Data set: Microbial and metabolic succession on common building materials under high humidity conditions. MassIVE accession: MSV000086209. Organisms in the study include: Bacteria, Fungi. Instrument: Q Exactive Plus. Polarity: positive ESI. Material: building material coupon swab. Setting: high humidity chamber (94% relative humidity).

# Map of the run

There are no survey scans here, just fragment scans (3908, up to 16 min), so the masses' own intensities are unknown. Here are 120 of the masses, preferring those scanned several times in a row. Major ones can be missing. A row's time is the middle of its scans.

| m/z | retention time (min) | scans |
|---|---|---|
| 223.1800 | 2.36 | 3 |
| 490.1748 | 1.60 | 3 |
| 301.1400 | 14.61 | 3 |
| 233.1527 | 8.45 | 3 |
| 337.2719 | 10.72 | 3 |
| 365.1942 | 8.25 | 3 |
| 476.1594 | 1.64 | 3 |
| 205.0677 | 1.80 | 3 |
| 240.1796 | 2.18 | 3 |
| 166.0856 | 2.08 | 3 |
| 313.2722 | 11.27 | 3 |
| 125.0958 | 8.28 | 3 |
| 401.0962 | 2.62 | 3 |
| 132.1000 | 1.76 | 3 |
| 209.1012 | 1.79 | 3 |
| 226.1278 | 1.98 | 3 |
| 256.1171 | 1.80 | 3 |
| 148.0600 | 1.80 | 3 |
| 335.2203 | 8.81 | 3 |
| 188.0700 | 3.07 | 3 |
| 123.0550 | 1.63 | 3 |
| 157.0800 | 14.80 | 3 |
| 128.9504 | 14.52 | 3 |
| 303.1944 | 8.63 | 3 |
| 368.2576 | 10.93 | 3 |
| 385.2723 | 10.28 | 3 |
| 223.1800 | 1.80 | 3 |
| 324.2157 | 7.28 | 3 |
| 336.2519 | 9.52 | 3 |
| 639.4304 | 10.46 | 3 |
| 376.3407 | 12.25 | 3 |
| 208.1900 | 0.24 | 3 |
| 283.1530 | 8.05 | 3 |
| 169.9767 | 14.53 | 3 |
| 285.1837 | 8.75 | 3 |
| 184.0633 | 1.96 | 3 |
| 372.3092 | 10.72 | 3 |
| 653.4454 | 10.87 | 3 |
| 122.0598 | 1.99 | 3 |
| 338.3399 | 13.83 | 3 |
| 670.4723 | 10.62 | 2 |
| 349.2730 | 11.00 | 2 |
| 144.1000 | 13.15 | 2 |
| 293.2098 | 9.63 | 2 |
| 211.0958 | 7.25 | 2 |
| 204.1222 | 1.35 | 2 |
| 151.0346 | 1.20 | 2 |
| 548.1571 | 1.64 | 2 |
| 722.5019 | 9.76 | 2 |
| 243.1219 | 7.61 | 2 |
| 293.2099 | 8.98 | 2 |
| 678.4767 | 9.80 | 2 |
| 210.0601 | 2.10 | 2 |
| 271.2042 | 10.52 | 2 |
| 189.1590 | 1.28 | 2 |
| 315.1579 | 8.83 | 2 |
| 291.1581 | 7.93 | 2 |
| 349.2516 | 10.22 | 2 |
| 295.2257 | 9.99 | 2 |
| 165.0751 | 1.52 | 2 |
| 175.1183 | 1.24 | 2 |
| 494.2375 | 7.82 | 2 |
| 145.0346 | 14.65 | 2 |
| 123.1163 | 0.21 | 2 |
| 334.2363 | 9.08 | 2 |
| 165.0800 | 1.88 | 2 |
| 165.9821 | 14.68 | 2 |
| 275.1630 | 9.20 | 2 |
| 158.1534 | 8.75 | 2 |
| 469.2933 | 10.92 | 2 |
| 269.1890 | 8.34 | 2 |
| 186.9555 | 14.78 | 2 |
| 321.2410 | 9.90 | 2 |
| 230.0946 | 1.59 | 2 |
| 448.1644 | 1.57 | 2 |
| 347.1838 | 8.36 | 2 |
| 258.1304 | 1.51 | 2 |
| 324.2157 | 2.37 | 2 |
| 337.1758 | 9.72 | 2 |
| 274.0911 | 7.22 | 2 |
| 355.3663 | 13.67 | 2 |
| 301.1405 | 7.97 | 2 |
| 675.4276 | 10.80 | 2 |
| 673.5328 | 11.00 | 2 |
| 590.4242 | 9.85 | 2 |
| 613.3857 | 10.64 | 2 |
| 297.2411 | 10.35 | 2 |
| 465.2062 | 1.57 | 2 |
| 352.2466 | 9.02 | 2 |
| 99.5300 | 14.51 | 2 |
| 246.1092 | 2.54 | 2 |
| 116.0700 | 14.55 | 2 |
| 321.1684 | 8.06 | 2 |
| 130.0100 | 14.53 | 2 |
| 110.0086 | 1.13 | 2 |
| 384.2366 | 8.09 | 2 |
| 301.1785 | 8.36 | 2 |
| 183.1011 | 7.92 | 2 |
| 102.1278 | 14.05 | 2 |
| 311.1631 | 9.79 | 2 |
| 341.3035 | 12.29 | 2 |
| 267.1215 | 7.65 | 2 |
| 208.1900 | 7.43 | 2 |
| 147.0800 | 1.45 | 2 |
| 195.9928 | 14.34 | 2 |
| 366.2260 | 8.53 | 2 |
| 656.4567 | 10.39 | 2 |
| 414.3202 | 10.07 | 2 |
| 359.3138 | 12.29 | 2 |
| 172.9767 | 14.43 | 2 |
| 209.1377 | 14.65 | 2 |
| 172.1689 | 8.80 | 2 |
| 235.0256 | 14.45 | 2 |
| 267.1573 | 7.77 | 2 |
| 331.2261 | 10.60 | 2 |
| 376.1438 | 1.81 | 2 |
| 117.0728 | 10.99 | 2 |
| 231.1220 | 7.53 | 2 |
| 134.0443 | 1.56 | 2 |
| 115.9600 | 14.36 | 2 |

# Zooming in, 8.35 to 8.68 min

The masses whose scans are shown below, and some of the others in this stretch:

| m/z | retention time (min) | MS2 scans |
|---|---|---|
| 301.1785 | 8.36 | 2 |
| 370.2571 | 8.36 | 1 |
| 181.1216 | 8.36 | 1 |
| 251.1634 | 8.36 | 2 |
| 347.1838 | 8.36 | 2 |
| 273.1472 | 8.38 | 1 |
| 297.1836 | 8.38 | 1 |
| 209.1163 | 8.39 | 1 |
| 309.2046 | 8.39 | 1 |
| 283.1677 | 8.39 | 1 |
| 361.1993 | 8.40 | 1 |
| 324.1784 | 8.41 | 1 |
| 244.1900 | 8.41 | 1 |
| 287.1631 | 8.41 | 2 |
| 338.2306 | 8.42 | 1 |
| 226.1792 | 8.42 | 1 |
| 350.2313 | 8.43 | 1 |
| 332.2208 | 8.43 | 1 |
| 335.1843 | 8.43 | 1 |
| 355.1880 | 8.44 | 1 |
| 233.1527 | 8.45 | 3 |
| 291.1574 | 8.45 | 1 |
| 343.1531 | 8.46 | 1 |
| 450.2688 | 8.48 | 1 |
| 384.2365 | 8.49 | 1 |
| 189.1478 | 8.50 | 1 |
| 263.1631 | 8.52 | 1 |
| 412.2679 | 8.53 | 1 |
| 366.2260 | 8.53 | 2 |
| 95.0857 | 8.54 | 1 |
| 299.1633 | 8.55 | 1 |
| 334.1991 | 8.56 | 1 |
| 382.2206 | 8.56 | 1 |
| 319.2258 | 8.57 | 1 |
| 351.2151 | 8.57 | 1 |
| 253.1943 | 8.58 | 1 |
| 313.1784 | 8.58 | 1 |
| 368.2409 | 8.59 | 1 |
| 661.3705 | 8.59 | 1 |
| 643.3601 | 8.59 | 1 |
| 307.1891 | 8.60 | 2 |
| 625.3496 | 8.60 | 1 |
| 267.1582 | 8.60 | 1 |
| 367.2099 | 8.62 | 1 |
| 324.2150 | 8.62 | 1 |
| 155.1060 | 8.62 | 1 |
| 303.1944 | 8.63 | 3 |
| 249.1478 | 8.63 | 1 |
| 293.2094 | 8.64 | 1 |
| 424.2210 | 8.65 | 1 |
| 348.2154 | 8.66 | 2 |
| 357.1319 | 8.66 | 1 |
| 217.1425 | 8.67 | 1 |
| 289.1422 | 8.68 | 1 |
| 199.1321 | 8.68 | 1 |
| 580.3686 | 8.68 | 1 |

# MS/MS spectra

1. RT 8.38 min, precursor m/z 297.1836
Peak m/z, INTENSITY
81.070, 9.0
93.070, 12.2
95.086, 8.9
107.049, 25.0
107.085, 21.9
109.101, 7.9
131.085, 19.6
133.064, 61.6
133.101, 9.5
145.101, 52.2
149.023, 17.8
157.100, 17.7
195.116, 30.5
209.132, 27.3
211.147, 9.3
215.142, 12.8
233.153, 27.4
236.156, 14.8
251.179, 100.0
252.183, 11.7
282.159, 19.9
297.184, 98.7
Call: Composition C20H25O2+; not identified further. (p = 1.00). Likely class: Prenol lipids.
Assigned peaks:
  81.070 C6H9+
  93.070 C7H9+
  95.086 C7H11+
  107.049 C7H7O+
  107.085 C8H11+
  109.101 C8H13+
  131.085 C10H11+
  133.064 C9H9O+
  133.101 C10H13+
  145.101 C11H13+
  157.100 C12H13+
  195.116 C15H15+
  209.132 C16H17+
  211.147 C16H19+
  215.142 C15H19O+
  233.153 C15H21O2+
  236.156 C18H20+•
  251.179 C19H23+
  297.184 C20H25O2+ (precursor)

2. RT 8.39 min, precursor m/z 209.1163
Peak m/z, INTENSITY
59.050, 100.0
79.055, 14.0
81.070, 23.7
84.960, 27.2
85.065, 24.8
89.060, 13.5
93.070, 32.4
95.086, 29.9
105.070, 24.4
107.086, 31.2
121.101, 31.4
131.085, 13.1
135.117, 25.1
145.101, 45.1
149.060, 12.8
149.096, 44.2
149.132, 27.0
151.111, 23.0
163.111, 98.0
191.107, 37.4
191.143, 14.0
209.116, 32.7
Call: Composition C12H17O3+; not identified further. (p = 1.00).
Assigned peaks:
  59.050 C3H7O+
  79.055 C6H7+
  81.070 C6H9+
  85.065 C5H9O+
  93.070 C7H9+
  95.086 C7H11+
  105.070 C8H9+
  107.086 C8H11+
  121.101 C9H13+
  131.085 C10H11+
  135.117 C10H15+
  145.101 C11H13+
  149.060 C9H9O2+
  149.096 C10H13O+
  151.111 C10H15O+
  163.111 C11H15O+
  191.107 C12H15O2+
  209.116 C12H17O3+ (precursor)

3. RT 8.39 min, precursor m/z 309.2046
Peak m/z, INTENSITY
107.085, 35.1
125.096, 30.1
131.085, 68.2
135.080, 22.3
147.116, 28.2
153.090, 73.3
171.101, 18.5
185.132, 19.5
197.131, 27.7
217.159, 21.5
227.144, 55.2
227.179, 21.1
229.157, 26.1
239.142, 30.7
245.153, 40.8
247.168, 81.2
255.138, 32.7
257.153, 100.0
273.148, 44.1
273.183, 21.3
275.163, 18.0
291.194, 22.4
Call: Composition C18H29O4+; not identified further. (p = 0.93).
Assigned peaks:
  107.085 C8H11+
  125.096 C8H13O+
  131.085 C10H11+
  135.080 C9H11O+
  147.116 C11H15+
  153.090 C9H13O2+
  171.101 C9H15O3+
  197.131 C15H17+
  217.159 C15H21O+
  227.144 C16H19O+
  227.179 C17H23+
  229.157 C16H21O+
  239.142 C17H19O+
  245.153 C16H21O2+
  247.168 C16H23O2+
  257.153 C17H21O2+
  273.183 C18H25O2+
  275.163 C17H23O3+
  291.194 C18H27O3+

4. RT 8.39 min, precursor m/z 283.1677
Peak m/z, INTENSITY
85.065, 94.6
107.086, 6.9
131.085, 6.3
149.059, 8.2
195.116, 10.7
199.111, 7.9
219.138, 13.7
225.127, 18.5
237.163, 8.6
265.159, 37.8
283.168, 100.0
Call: Composition C19H23O2+; not identified further. (p = 0.99).
Assigned peaks:
  85.065 C5H9O+
  107.086 C8H11+
  131.085 C10H11+
  149.059 C9H9O2+
  195.116 C15H15+
  199.111 C14H15O+
  219.138 C14H19O2+
  225.127 C16H17O+
  237.163 C18H21+
  265.159 C19H21O+
  283.168 C19H23O2+ (precursor)

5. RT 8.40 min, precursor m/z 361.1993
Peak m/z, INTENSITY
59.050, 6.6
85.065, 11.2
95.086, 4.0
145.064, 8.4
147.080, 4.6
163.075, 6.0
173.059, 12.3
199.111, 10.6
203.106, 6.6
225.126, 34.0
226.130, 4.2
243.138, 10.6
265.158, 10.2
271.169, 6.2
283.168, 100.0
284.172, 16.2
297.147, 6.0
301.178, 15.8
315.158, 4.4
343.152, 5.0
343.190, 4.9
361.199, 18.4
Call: Composition C21H29O5+; not identified further. (p = 1.00).
Assigned peaks:
  59.050 C3H7O+
  85.065 C5H9O+
  95.086 C7H11+
  145.064 C10H9O+
  147.080 C10H11O+
  163.075 C10H11O2+
  173.059 C11H9O2+
  199.111 C14H15O+
  203.106 C13H15O2+
  225.126 C16H17O+
  243.138 C16H19O2+
  265.158 C19H21O+
  271.169 C18H23O2+
  283.168 C19H23O2+
  297.147 C19H21O3+
  301.178 C19H25O3+
  315.158 C19H23O4+
  343.190 C21H27O4+
  361.199 C21H29O5+ (precursor)

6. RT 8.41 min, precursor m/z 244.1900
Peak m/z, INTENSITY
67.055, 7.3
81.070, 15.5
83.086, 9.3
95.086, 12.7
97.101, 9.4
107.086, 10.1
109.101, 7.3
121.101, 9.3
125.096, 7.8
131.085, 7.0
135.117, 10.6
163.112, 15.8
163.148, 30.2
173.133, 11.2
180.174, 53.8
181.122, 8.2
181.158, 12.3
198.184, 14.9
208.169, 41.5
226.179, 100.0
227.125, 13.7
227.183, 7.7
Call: C13H26NO3+; most likely C13H25NO3 as [M+H]+. No structure assigned. (p = 0.96). Likely class: Fatty Acyls.
Chance of each structure for C13H25NO3 [M+H]+:
  13-amino-13-oxotridecanoic acid, NC(=O)CCCCCCCCCCCC(=O)O (in silico) (0.21)
  other (0.79)
Assigned peaks:
  67.055 C5H7+
  81.070 C6H9+
  83.086 C6H11+
  95.086 C7H11+
  97.101 C7H13+
  107.086 C8H11+
  109.101 C8H13+
  121.101 C9H13+
  125.096 C8H13O+
  131.085 C10H11+
  135.117 C10H15+
  163.112 C11H15O+
  163.148 C12H19+
  173.133 C13H17+
  180.174 C12H22N+
  181.122 C11H17O2+
  181.158 C12H21O+
  198.184 C12H24NO+
  208.169 C13H22NO+
  226.179 C13H24NO2+

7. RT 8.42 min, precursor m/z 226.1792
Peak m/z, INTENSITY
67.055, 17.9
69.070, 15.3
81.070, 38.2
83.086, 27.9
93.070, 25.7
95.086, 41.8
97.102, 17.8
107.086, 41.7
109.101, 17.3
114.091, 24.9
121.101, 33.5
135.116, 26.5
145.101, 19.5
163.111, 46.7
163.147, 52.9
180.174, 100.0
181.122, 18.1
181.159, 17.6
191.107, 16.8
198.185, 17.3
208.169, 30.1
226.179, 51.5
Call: Appears at about the same time as scan 6, and together they fit one molecule, C13H25NO3, as [M+H]+ there and [M+H-H2O]+ here. That would make the ion C13H24NO2+.
Assigned peaks:
  67.055 C5H7+
  69.070 C5H9+
  81.070 C6H9+
  83.086 C6H11+
  93.070 C7H9+
  95.086 C7H11+
  97.102 C7H13+
  107.086 C8H11+
  109.101 C8H13+
  114.091 C6H12NO+
  121.101 C9H13+
  135.116 C10H15+
  145.101 C11H13+
  163.111 C11H15O+
  163.147 C12H19+
  180.174 C12H22N+
  181.122 C11H17O2+
  181.159 C12H21O+
  198.185 C12H24NO+
  208.169 C13H22NO+
  226.179 C13H24NO2+ (precursor)

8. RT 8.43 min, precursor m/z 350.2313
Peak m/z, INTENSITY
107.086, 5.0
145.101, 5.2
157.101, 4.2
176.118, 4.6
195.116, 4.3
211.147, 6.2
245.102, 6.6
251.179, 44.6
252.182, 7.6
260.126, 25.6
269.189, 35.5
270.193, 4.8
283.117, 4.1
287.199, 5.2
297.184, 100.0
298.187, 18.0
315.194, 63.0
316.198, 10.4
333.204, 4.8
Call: C20H32NO4+; most likely C20H28O4 as [M+NH4]+. No structure assigned. (p = 0.94).
Chance of each structure for C20H28O4 [M+NH4]+:
  CC(C)(O)c1ccc2c(c1)C(O)CC1C(C)(C(=O)O)CCCC21C (0.05)
  C=C1C(O)CCC2(CO)CCC34C(=O)OC(CC3C)C3CC1C2C34 (0.03)
  7beta,12alpha-Dihydroxykaurenolide, C=C1CC23CC1C(O)CC2C1(C)CCCC2(C)C(=O)OC(C21)C3O (0.03)
  other (0.89)
Assigned peaks:
  107.086 C8H11+
  145.101 C11H13+
  157.101 C12H13+
  251.179 C19H23+
  269.189 C19H25O+
  287.199 C19H27O2+
  297.184 C20H25O2+
  315.194 C20H27O3+
  333.204 C20H29O4+

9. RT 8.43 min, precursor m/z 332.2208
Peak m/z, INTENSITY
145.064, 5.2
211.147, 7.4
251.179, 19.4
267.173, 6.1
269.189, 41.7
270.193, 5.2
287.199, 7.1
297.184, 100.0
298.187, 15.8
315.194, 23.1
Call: Composition C20H30NO3+; not identified further. (p = 1.00).
Assigned peaks:
  145.064 C10H9O+
  211.147 C16H19+
  251.179 C19H23+
  267.173 C19H23O+
  269.189 C19H25O+
  287.199 C19H27O2+
  297.184 C20H25O2+
  315.194 C20H27O3+

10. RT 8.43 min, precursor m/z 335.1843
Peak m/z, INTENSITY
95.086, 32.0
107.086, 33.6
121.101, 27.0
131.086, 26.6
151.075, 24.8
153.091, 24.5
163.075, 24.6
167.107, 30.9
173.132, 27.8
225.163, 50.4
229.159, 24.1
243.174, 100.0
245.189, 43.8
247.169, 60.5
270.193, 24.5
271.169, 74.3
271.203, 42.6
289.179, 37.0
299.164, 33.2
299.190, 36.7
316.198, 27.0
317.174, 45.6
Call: Composition C19H27O5+; not identified further. (p = 1.00).
Assigned peaks:
  95.086 C7H11+
  107.086 C8H11+
  121.101 C9H13+
  131.086 C10H11+
  151.075 C9H11O2+
  153.091 C9H13O2+
  163.075 C10H11O2+
  167.107 C10H15O2+
  173.132 C13H17+
  225.163 C17H21+
  229.159 C16H21O+
  243.174 C17H23O+
  245.189 C17H25O+
  247.169 C16H23O2+
  271.169 C18H23O2+
  289.179 C18H25O3+
  299.164 C19H23O3+
  317.174 C19H25O4+

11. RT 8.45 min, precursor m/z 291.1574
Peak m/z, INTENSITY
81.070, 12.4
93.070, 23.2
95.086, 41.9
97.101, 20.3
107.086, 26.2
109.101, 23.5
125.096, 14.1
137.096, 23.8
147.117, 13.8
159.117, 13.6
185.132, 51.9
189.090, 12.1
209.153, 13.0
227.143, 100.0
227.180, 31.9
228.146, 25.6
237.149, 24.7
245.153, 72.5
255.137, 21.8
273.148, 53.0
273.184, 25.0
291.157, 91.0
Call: C17H23O4+; most likely C17H22O4 as [M+H]+. No structure assigned. (p = 0.92).
Chance of each structure for C17H22O4 [M+H]+:
  CC1(C(=O)O)CCCC2(C)C3CCC(=O)C=C3C(=O)CC12 (0.20)
  other (0.80)
Assigned peaks:
  81.070 C6H9+
  93.070 C7H9+
  95.086 C7H11+
  97.101 C7H13+
  107.086 C8H11+
  109.101 C8H13+
  125.096 C8H13O+
  137.096 C9H13O+
  147.117 C11H15+
  159.117 C12H15+
  185.132 C14H17+
  189.090 C12H13O2+
  209.153 C13H21O2+
  227.143 C16H19O+
  237.149 C14H21O3+
  245.153 C16H21O2+
  255.137 C17H19O2+
  273.148 C17H21O3+
  291.157 C17H23O4+ (precursor)

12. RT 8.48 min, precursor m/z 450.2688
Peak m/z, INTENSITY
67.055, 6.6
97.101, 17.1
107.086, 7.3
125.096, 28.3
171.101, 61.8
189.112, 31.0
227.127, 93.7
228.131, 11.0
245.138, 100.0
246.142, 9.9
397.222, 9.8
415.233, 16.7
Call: Tentative composition C21H40NO9+.
Assigned peaks:
  67.055 C5H7+
  97.101 C7H13+
  107.086 C8H11+
  125.096 C8H13O+
  171.101 C9H15O3+
  189.112 C9H17O4+
  227.127 C12H19O4+
  245.138 C12H21O5+
  397.222 C21H33O7+
  415.233 C21H35O8+

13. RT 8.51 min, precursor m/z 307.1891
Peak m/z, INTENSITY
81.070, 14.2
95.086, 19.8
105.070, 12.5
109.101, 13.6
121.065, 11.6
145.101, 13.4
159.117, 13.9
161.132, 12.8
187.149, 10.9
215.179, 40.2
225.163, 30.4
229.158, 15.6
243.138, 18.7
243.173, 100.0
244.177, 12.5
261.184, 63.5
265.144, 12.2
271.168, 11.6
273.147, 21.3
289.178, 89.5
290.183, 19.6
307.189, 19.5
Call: Composition C18H27O4+; not identified further. (p = 1.00).
Assigned peaks:
  81.070 C6H9+
  95.086 C7H11+
  105.070 C8H9+
  109.101 C8H13+
  121.065 C8H9O+
  145.101 C11H13+
  159.117 C12H15+
  161.132 C12H17+
  187.149 C14H19+
  215.179 C16H23+
  225.163 C17H21+
  229.158 C16H21O+
  243.138 C16H19O2+
  243.173 C17H23O+
  261.184 C17H25O2+
  265.144 C15H21O4+
  271.168 C18H23O2+
  273.147 C17H21O3+
  289.178 C18H25O3+
  307.189 C18H27O4+ (precursor)

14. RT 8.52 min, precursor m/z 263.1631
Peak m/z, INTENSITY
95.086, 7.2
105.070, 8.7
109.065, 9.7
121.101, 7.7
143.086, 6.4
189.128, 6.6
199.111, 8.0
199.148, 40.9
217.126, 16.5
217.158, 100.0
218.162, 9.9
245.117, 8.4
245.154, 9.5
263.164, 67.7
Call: C16H23O3+; most likely C16H22O3 as [M+H]+. No structure assigned. (p = 0.91).
Assigned peaks:
  95.086 C7H11+
  105.070 C8H9+
  109.065 C7H9O+
  121.101 C9H13+
  143.086 C11H11+
  189.128 C13H17O+
  199.111 C14H15O+
  199.148 C15H19+
  217.158 C15H21O+
  245.154 C16H21O2+
  263.164 C16H23O3+ (precursor)

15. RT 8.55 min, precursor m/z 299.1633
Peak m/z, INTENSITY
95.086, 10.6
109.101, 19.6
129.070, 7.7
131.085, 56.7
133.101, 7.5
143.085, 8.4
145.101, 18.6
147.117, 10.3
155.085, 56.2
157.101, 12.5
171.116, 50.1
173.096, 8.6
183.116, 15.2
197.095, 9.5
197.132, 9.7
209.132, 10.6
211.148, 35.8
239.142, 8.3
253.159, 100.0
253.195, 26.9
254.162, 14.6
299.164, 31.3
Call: Composition C19H23O3+; not identified further. (p = 1.00).
Assigned peaks:
  95.086 C7H11+
  109.101 C8H13+
  129.070 C10H9+
  131.085 C10H11+
  133.101 C10H13+
  143.085 C11H11+
  145.101 C11H13+
  147.117 C11H15+
  155.085 C12H11+
  157.101 C12H13+
  171.116 C13H15+
  173.096 C12H13O+
  183.116 C14H15+
  197.095 C14H13O+
  197.132 C15H17+
  209.132 C16H17+
  211.148 C16H19+
  239.142 C17H19O+
  253.159 C18H21O+
  299.164 C19H23O3+ (precursor)

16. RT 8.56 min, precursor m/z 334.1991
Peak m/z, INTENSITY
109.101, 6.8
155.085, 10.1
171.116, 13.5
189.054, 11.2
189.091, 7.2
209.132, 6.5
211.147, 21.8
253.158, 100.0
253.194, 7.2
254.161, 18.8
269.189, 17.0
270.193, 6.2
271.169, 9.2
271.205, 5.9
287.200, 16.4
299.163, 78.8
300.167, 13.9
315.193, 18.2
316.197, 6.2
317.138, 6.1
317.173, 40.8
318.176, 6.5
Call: C19H28NO4+; most likely C19H24O4 as [M+NH4]+. No structure assigned. (p = 0.93).
Chance of each structure for C19H24O4 [M+NH4]+:
  CC(=O)c1ccc2c(c1)C(O)CC1C(C)(C(=O)O)CCCC21C (0.35)
  other (0.65)
Assigned peaks:
  109.101 C8H13+
  155.085 C12H11+
  171.116 C13H15+
  189.054 C11H9O3+
  189.091 C12H13O2+
  209.132 C16H17+
  211.147 C16H19+
  253.158 C18H21O+
  271.169 C18H23O2+
  299.163 C19H23O3+
  317.173 C19H25O4+

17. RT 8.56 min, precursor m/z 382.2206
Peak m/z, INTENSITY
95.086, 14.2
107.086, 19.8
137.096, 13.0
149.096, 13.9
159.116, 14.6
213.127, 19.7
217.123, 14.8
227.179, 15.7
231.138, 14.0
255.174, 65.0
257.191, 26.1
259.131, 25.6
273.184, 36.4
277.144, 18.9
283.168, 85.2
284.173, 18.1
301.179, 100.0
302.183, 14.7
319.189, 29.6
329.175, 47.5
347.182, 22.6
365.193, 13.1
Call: C20H32NO6+; most likely C20H28O6 as [M+NH4]+. No structure assigned. (p = 0.99).
Chance of each structure for C20H28O6 [M+NH4]+:
  C=C1CC2(C=O)CC1(O)CCC2C1(C)CCCC(C)(C(=O)O)C1C(=O)O (0.09)
  C=C1CCC2C(C)(C(=O)O)CCCC2(C)C1CCC(=CC(=O)O)C(=O)O (0.04)
  other (0.87)
Assigned peaks:
  95.086 C7H11+
  107.086 C8H11+
  137.096 C9H13O+
  149.096 C10H13O+
  159.116 C12H15+
  217.123 C14H17O2+
  227.179 C17H23+
  231.138 C15H19O2+
  255.174 C18H23O+
  257.191 C18H25O+
  273.184 C18H25O2+
  277.144 C16H21O4+
  283.168 C19H23O2+
  301.179 C19H25O3+
  319.189 C19H27O4+
  329.175 C20H25O4+

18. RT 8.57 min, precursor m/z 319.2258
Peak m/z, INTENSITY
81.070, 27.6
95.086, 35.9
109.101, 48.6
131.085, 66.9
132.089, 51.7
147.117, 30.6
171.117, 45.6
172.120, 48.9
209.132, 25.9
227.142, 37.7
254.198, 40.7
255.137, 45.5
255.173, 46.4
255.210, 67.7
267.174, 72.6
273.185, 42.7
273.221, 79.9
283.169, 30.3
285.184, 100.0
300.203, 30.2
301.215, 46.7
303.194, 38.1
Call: Composition C20H31O3+; not identified further. (p = 1.00). Likely class: Prenol lipids.
Assigned peaks:
  81.070 C6H9+
  95.086 C7H11+
  109.101 C8H13+
  131.085 C10H11+
  147.117 C11H15+
  171.117 C13H15+
  255.173 C18H23O+
  255.210 C19H27+
  267.174 C19H23O+
  273.185 C18H25O2+
  273.221 C19H29O+
  285.184 C19H25O2+
  301.215 C20H29O2+
  303.194 C19H27O3+

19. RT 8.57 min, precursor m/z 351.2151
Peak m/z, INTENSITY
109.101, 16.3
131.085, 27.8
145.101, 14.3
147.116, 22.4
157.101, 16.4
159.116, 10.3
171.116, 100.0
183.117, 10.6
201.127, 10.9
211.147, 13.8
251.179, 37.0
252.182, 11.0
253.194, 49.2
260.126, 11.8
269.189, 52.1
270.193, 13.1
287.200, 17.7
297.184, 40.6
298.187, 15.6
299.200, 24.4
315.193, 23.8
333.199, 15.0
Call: C20H31O5+; most likely C20H30O5 as [M+H]+. No structure assigned. (p = 0.98).
Assigned peaks:
  109.101 C8H13+
  131.085 C10H11+
  145.101 C11H13+
  147.116 C11H15+
  157.101 C12H13+
  159.116 C12H15+
  171.116 C13H15+
  183.117 C14H15+
  201.127 C14H17O+
  251.179 C19H23+
  253.194 C19H25+
  269.189 C19H25O+
  287.200 C19H27O2+
  297.184 C20H25O2+

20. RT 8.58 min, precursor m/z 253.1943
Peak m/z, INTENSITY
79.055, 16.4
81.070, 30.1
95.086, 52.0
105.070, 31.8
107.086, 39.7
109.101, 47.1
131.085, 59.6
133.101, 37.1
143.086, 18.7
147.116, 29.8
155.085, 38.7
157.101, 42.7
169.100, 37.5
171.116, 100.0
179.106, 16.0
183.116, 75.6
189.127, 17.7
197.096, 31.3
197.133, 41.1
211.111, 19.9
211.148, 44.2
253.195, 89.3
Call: Composition C19H25+; not identified further. (p = 1.00).
Assigned peaks:
  79.055 C6H7+
  81.070 C6H9+
  95.086 C7H11+
  105.070 C8H9+
  107.086 C8H11+
  109.101 C8H13+
  131.085 C10H11+
  133.101 C10H13+
  143.086 C11H11+
  147.116 C11H15+
  155.085 C12H11+
  157.101 C12H13+
  169.100 C13H13+
  171.116 C13H15+
  183.116 C14H15+
  197.133 C15H17+
  211.148 C16H19+
  253.195 C19H25+ (precursor)

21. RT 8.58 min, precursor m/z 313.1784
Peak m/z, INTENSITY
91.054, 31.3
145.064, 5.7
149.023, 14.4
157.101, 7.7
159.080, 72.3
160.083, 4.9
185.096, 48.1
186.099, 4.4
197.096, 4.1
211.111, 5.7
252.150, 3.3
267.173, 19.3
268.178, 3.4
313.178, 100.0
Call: Composition C20H25O3+; not identified further. (p = 1.00).
Assigned peaks:
  91.054 C7H7+
  145.064 C10H9O+
  149.023 C8H5O3+
  157.101 C12H13+
  159.080 C11H11O+
  185.096 C13H13O+
  197.096 C14H13O+
  211.111 C15H15O+
  267.173 C19H23O+
  313.178 C20H25O3+ (precursor)

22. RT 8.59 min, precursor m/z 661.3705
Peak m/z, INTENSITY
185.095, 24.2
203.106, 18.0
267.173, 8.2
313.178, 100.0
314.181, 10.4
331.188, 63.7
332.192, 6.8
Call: Composition C40H53O8+; not identified further. (p = 0.97).
Assigned peaks:
  185.095 C13H13O+
  203.106 C13H15O2+
  267.173 C19H23O+
  313.178 C20H25O3+
  331.188 C20H27O4+

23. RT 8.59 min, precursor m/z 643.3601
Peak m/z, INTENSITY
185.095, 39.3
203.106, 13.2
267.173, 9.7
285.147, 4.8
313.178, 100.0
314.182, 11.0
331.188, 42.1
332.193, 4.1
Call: Composition C40H51O7+; not identified further. This ion alone may not settle the call. (p = 0.95).
Assigned peaks:
  185.095 C13H13O+
  203.106 C13H15O2+
  267.173 C19H23O+
  285.147 C18H21O3+
  313.178 C20H25O3+
  331.188 C20H27O4+

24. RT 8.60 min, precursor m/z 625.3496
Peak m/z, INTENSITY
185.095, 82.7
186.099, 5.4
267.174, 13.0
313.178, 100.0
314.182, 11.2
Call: Composition C40H49O6+; not identified further. (p = 0.97).
Assigned peaks:
  185.095 C13H13O+
  267.174 C19H23O+
  313.178 C20H25O3+

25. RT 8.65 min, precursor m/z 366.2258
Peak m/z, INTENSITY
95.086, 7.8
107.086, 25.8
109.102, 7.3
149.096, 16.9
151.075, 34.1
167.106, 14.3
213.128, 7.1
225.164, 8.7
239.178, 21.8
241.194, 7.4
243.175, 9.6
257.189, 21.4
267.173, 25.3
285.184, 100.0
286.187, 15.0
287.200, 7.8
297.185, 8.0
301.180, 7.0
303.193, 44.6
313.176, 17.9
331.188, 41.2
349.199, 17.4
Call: C20H32NO5+; most likely C20H28O5 as [M+NH4]+. No structure assigned. (p = 0.95).
Assigned peaks:
  95.086 C7H11+
  107.086 C8H11+
  109.102 C8H13+
  149.096 C10H13O+
  151.075 C9H11O2+
  167.106 C10H15O2+
  225.164 C17H21+
  239.178 C18H23+
  241.194 C18H25+
  243.175 C17H23O+
  257.189 C18H25O+
  267.173 C19H23O+
  285.184 C19H25O2+
  287.200 C19H27O2+
  301.180 C19H25O3+
  331.188 C20H27O4+
  349.199 C20H29O5+

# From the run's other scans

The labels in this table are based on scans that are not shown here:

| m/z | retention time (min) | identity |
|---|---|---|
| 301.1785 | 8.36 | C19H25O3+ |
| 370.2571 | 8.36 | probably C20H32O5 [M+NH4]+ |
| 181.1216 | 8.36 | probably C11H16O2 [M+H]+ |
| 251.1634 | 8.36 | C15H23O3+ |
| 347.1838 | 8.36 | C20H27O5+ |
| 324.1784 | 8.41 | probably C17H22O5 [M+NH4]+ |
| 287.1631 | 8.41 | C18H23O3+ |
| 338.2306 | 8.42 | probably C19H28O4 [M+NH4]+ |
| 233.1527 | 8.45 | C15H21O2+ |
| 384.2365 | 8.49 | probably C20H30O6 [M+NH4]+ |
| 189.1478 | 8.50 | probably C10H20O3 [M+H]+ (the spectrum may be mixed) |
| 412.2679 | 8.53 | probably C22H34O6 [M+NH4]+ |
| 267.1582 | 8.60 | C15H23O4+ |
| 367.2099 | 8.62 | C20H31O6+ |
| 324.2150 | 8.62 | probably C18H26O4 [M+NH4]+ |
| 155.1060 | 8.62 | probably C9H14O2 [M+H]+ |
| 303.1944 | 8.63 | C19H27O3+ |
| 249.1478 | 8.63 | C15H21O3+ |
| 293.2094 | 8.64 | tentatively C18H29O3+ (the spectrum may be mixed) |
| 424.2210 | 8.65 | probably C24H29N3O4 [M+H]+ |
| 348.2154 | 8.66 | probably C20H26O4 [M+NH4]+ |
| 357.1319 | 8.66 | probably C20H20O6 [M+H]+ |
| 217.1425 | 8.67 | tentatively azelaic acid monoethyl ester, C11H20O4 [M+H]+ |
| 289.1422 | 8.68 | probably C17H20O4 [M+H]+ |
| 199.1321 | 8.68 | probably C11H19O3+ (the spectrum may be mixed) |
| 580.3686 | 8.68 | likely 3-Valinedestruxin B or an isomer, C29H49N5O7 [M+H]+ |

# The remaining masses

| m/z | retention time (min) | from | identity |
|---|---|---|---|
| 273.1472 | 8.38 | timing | probably [M+H-H2O]+ of the molecule that gives 291.1574 (C17H22O4) |
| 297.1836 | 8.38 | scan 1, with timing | probably [M+H-2H2O]+ of the molecule that gives 350.2313 (C20H28O4) |
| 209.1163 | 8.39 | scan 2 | C12H17O3+ |
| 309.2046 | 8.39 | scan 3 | C18H29O4+ |
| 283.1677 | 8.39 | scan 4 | C19H23O2+ |
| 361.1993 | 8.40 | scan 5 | C21H29O5+ |
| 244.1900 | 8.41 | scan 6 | probably C13H25NO3 [M+H]+ |
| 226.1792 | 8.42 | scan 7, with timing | probably [M+H-H2O]+ of the molecule that gives 244.1900 (C13H25NO3) |
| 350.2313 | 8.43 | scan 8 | probably C20H28O4 [M+NH4]+ |
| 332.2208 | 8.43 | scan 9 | C20H30NO3+ |
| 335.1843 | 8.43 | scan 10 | C19H27O5+ |
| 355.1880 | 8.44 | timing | probably [M+Na]+ of the molecule that gives 350.2313 (C20H28O4) |
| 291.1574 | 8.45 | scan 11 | probably C17H22O4 [M+H]+ |
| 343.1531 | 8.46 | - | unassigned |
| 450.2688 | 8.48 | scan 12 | tentatively C21H40NO9+ |
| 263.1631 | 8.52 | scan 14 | probably C16H22O3 [M+H]+ |
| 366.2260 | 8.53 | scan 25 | probably C20H28O5 [M+NH4]+ |
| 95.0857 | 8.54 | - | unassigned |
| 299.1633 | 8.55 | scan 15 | C19H23O3+ |
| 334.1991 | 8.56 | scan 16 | probably C19H24O4 [M+NH4]+ |
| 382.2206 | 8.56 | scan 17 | probably C20H28O6 [M+NH4]+ |
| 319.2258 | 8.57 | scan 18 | C20H31O3+ |
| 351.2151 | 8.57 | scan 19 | probably C20H30O5 [M+H]+ |
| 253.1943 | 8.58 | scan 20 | C19H25+ |
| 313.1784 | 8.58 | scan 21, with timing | probably [M+H-H2O]+ of the molecule that gives 348.2154 (C20H26O4) |
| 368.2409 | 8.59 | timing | probably [M+NH4]+ of the molecule that gives 351.2151 (C20H30O5) |
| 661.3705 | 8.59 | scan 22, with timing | probably [2M+H]+ of the molecule that gives 348.2154 (C20H26O4) |
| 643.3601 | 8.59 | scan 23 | probably C40H51O7+ |
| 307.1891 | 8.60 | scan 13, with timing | probably [M+H]+ of the molecule that gives 324.2150 (C18H26O4) |
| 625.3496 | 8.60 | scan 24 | C40H49O6+ |

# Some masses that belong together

- At 8.41 min, 2 masses probably come from one molecule, C13H25NO3: 244.1900 [M+H]+ and 226.1792 [M+H-H2O]+.
- At 8.43 min, 3 masses probably come from one molecule, C20H28O4: 350.2313 [M+NH4]+, 355.1880 [M+Na]+ and 297.1836 [M+H-2H2O]+.
- At 8.45 min, 2 masses probably come from one molecule, C17H22O4: 291.1574 [M+H]+ and 273.1472 [M+H-H2O]+.
- At 8.57 min, 2 masses probably come from one molecule, C20H30O5: 351.2151 [M+H]+ and 368.2409 [M+NH4]+.
- At 8.62 min, 2 masses probably come from one molecule, C18H26O4: 324.2150 [M+NH4]+ and 307.1891 [M+H]+.
- At 8.66 min, 3 masses probably come from one molecule, C20H26O4: 348.2154 [M+NH4]+, 313.1784 [M+H-H2O]+ and 661.3705 [2M+H]+.